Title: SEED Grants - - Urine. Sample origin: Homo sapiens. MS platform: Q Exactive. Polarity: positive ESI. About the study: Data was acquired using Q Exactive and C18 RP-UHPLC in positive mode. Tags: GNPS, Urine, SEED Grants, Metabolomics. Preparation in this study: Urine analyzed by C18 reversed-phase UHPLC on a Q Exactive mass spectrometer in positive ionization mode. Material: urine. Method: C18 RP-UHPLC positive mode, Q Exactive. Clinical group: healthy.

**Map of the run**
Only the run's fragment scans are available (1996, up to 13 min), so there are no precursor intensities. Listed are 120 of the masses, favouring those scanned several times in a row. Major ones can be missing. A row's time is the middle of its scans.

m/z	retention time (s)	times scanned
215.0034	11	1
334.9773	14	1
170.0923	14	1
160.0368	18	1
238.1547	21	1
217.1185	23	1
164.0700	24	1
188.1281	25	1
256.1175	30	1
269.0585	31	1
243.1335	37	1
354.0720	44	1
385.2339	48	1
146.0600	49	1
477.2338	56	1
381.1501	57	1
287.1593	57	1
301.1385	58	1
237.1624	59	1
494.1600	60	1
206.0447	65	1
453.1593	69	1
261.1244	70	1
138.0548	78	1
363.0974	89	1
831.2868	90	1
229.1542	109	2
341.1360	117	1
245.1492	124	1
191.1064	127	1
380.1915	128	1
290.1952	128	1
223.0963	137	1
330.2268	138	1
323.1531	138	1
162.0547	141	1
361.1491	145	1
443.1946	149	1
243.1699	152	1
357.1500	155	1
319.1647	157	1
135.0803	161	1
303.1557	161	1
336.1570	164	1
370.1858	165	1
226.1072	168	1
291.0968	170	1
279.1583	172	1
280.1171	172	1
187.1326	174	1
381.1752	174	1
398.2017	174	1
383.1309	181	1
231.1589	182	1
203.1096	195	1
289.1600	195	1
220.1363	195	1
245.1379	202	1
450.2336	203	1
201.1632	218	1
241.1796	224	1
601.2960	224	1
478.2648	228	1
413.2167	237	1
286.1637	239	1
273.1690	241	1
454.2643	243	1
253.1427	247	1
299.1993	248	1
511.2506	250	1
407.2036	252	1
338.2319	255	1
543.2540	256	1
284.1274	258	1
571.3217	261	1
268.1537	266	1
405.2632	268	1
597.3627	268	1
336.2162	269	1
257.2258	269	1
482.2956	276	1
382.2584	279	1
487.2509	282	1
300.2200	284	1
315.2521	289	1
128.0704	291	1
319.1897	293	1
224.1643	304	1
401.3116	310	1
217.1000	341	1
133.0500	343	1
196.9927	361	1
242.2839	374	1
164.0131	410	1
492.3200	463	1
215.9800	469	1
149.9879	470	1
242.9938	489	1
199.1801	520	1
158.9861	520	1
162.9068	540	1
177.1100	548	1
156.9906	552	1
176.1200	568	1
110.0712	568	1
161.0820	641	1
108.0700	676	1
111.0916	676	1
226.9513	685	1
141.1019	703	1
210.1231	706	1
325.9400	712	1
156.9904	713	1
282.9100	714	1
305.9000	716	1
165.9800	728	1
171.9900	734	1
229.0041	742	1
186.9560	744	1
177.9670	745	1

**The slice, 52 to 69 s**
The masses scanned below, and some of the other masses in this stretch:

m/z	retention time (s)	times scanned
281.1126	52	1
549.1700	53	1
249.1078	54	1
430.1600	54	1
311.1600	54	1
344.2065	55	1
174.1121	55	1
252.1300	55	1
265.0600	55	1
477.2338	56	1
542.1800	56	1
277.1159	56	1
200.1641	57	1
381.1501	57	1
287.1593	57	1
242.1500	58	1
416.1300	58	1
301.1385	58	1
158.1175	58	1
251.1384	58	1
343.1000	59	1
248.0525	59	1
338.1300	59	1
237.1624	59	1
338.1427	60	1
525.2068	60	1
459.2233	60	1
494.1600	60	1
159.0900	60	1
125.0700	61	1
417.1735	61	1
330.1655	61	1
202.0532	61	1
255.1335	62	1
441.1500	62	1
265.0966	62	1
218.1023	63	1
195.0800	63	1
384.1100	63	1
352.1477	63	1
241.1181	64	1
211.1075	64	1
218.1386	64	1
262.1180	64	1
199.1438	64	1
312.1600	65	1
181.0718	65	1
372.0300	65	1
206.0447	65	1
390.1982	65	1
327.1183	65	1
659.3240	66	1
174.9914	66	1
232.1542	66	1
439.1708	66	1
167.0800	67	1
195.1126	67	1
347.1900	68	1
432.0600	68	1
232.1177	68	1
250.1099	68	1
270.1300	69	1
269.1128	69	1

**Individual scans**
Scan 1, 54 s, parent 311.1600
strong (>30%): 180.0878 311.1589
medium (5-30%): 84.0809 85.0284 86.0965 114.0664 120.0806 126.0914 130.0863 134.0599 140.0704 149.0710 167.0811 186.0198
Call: Best ion formula, uncertain: C15H23N2O5+. The call may need more than this one scan.

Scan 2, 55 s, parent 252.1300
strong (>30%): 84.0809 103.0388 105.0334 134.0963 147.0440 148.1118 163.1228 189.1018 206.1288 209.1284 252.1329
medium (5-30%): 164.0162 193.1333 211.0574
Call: By mass alone: 103.0388 C4H7O3+, 84.0809 C5H10N+.

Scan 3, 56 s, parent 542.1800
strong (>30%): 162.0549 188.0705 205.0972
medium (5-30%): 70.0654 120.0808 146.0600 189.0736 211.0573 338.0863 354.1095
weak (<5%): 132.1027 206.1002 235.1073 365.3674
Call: By mass alone: 120.0808 C8H10N+, 70.0654 C4H8N+. Tentative formulas, best first: C23H32N3O10S+ 0.33.

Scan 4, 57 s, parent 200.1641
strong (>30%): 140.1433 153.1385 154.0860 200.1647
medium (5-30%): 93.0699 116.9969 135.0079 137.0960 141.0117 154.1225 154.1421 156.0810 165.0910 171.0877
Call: Losses from the precursor: C2H6O to 154.1225, C2H4O2 to 140.1433. Likely formula C11H21NO2 ([M+H]+, ion C11H22NO2+).

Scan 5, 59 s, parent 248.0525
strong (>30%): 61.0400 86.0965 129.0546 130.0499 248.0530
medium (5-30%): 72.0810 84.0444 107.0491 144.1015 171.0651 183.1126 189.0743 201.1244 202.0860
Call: Best ion formula, uncertain: C10H11NNaO5+. This ion alone may not settle the call.

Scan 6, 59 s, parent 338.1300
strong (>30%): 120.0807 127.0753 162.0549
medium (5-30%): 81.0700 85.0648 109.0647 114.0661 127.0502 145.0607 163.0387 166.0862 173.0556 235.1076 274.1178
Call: By mass alone: 127.0753 C7H11O2+, 120.0807 C8H10N+, 109.0647 C7H9O+, 85.0648 C5H9O+, 81.0700 C6H9+.

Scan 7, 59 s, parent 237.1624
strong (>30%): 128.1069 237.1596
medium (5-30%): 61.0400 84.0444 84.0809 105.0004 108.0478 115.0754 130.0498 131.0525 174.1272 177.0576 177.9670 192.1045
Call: Losses from the precursor: C2H7N to 192.1045. Likely formula C13H20N2O2 ([M+H]+, ion C13H21N2O2+).

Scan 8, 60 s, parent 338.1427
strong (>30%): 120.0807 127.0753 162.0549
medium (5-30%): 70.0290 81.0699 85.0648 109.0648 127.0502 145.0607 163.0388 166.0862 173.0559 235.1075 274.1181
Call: Best ion formula, uncertain: C13H24NO9+.

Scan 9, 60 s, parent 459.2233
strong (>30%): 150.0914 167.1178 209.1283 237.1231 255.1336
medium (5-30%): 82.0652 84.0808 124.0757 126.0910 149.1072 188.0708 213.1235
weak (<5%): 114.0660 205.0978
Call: Best ion formula, uncertain: C23H31N4O6+.

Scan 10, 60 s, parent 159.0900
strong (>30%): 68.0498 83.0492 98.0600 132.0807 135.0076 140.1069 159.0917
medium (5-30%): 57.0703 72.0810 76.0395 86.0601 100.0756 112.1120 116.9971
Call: Likely formula C10H10N2 ([M+H]+, ion C10H11N2+). Some main peaks are unassigned, so the spectrum may be mixed.

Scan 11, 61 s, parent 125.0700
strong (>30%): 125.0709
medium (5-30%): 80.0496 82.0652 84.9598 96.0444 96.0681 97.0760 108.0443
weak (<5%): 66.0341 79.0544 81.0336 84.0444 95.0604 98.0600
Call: Losses from the precursor: NH3 to 108.0443, CO to 97.0760, HNCO to 82.0652, CH3NO to 80.0496. Likely formula C6H8N2O ([M+H]+, ion C6H9N2O+).

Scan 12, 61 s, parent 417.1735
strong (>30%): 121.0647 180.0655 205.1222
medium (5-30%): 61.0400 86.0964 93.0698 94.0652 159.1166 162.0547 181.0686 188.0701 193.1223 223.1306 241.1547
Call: By mass alone: 159.1166 C12H15+, 121.0647 C8H9O+, 94.0652 C6H8N+, 93.0698 C7H9+, 86.0964 C5H12N+.

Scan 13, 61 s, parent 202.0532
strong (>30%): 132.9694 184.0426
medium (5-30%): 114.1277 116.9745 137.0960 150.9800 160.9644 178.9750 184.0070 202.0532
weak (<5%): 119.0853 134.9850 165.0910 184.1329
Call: Losses from the precursor: H2O to 184.0426. Best ion formula, uncertain: C8H12NO3S+. This ion alone may not settle the call.

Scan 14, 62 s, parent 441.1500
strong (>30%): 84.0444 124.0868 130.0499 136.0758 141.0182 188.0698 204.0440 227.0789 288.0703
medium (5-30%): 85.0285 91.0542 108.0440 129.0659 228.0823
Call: By mass alone: 136.0758 C8H10NO+, 130.0499 C5H8NO3+, 124.0868 C6H10N3+, 91.0542 C7H7+, 84.0444 C4H6NO+.

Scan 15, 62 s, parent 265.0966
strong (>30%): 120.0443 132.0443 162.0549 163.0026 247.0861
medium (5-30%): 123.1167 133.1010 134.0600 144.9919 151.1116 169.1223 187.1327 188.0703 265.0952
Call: Losses from the precursor: H2O to 247.0861. Likely formula C16H12N2O2 ([M+H]+, ion C16H13N2O2+).
Ranked candidates for C16H12N2O2 [M+H]+: 2-(3-oxo-1,2-dihydroindol-2-yl)-1,2-dihydroindol-3-one, O=C1c2ccccc2NC1C1Nc2ccccc2C1=O, p=29% | 3-(2-oxo-1,3-dihydroindol-3-yl)-1,3-dihydroindol-2-one, O=C1Nc2ccccc2C1C1C(=O)Nc2ccccc21, p=5% | 1-(3-oxo-1,2-dihydroindol-2-yl)-2H-indol-3-one, O=C1CN(C2Nc3ccccc3C2=O)c2ccccc21, p=4% | other, p=62%

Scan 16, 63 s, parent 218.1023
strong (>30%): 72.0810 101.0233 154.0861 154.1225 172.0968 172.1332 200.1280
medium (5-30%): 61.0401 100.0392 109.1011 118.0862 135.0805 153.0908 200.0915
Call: Losses from the precursor: H2O to 200.0915, CH2O2 to 172.0968, CH2O2 + H2O to 154.0861. Ion formula C9H16NO5+; adduct and structure open. Likely class: Carboxylic acids and derivatives.

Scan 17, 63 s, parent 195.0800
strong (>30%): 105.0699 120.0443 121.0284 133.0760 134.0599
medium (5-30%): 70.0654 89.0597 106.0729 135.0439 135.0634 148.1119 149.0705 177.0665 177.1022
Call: By mass alone: 148.1119 C10H14N+, 105.0699 C8H9+, 89.0597 C4H9O2+, 70.0654 C4H8N+.

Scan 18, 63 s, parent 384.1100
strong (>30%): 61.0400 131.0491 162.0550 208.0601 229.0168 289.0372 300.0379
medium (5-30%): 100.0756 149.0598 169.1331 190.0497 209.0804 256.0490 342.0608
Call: By mass alone: 100.0756 C5H10NO+.

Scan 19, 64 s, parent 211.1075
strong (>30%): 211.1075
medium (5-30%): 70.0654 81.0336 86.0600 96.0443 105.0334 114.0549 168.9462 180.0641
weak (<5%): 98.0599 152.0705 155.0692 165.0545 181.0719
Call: Likely formula C10H14N2O3 ([M+H]+, ion C10H15N2O3+). Likely class: Carboxylic acids and derivatives.
Ranked candidates for C10H14N2O3 [M+H]+: Cyclic-Pro-hyp, O=C1C2CC(O)CN2C(=O)C2CCCN12, p=26% | other, p=74%

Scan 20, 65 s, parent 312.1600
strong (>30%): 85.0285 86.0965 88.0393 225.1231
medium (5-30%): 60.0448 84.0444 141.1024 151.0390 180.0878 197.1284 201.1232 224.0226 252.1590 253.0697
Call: By mass alone: 141.1024 C7H13N2O+, 88.0393 C3H6NO2+, 86.0965 C5H12N+, 85.0285 C4H5O2+, 84.0444 C4H6NO+. Tentative formulas, best first: C19H22NO3+ 0.22.

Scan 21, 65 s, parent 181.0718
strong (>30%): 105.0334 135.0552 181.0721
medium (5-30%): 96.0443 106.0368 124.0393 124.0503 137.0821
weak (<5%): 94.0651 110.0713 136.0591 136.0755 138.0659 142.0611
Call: Elutes with scan 10, and together they fit one molecule, C10H10N2, as [M+H]+ there and [M+Na]+ here. Going by this scan only: Losses from the precursor: CO2 to 137.0821. Ion formula C7H9N4O2+; adduct and structure open.

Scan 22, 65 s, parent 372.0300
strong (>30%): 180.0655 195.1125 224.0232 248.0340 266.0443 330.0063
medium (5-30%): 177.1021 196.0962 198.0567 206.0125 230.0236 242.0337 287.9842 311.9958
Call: Not annotated.

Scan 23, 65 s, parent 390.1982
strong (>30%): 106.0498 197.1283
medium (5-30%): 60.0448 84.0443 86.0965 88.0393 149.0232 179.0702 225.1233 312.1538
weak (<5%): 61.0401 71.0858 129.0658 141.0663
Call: By mass alone: 106.0498 C3H8NO3+, 88.0393 C3H6NO2+, 86.0965 C5H12N+, 84.0443 C4H6NO+, 60.0448 C2H6NO+.

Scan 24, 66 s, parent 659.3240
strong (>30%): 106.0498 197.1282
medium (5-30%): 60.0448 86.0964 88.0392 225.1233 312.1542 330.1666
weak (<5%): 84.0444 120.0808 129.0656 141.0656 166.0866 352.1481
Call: Best ion formula, uncertain: C28H47N6O12+.
Ranked candidates for C14H23N3O6 [2M+H]+: CC(C)CC(NC(=O)C1CCC(=O)N1)C(=O)NC(CO)C(=O)O (in silico), p=20% | other, p=80%

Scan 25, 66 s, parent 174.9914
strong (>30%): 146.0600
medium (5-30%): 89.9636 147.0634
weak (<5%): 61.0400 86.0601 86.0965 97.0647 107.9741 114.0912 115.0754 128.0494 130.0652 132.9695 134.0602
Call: Likely inorganic or metal-containing ion. This scan alone may not settle the call.

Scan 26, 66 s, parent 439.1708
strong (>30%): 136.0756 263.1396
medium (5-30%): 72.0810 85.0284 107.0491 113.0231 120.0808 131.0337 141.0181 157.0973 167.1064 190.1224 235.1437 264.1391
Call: Losses from the precursor: C6H8O6 to 263.1396. By mass alone: 157.0973 C7H13N2O2+, 136.0756 C8H10NO+, 107.0491 C7H7O+, 85.0284 C4H5O2+, 72.0810 C4H10N+. Tentative formulas, best first: C20H27N2O9+ 0.59. If right, neutral C20H26N2O9, [M+H]+.

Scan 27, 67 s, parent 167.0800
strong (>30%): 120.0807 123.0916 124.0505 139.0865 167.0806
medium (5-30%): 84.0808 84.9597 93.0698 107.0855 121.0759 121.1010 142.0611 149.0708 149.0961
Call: By mass alone: 139.0865 C7H11N2O+, 124.0505 C5H6N3O+, 123.0916 C7H11N2+, 120.0807 C8H10N+, 93.0698 C7H9+.

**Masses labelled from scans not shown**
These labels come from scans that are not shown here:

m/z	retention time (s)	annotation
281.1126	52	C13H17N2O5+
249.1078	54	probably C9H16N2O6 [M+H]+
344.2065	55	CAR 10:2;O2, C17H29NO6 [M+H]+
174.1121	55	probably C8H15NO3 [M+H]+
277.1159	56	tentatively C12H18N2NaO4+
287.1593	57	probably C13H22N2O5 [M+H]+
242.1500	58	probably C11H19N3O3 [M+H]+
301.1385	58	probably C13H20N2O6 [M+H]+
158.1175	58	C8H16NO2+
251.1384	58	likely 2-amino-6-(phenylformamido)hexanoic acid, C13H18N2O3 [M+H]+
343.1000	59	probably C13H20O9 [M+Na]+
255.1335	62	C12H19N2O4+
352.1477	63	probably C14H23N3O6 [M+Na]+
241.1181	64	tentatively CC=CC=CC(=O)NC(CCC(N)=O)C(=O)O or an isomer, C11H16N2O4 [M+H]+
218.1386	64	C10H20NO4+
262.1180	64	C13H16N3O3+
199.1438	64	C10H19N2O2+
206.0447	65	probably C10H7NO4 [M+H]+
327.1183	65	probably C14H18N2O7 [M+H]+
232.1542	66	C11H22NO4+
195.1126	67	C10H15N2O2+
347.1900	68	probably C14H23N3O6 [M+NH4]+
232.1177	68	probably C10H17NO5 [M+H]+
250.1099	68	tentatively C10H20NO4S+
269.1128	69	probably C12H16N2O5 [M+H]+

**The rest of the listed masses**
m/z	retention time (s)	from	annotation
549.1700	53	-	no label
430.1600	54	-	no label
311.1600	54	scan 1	tentatively C15H23N2O5+
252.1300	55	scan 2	no label
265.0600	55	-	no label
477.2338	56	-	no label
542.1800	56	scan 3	no label
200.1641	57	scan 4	probably C11H21NO2 [M+H]+
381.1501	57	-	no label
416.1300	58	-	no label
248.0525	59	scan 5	tentatively C10H11NNaO5+
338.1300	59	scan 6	no label
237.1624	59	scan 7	probably C13H20N2O2 [M+H]+
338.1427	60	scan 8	tentatively C13H24NO9+
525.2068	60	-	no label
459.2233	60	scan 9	tentatively C23H31N4O6+
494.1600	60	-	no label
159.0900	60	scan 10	probably C10H10N2 [M+H]+ (the spectrum may be mixed)
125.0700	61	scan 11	probably C6H8N2O [M+H]+
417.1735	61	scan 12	no label
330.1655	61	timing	probably [M+H]+ of the molecule that gives 352.1477 (C14H23N3O6)
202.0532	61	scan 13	tentatively C8H12NO3S+
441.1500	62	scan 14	no label
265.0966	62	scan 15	probably C16H12N2O2 [M+H]+
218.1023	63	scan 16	C9H16NO5+
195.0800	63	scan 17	no label
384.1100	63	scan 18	no label
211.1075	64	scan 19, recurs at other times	probably C10H14N2O3 [M+H]+ (perhaps background, or a peak's tail)
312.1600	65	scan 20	no label
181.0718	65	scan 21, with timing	probably C7H9N4O2+, though it may just be [M+Na]+ of the molecule that gives 159.0900 (C10H10N2)
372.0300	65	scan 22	no label
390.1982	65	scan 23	no label
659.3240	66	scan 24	tentatively C28H47N6O12+
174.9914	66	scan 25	probably an inorganic or metal-containing ion
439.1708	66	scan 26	no label
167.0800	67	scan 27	no label
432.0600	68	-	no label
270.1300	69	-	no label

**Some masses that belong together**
- At 63 s, 2 masses probably come from one molecule, C14H23N3O6: 352.1477 [M+Na]+ and 330.1655 [M+H]+.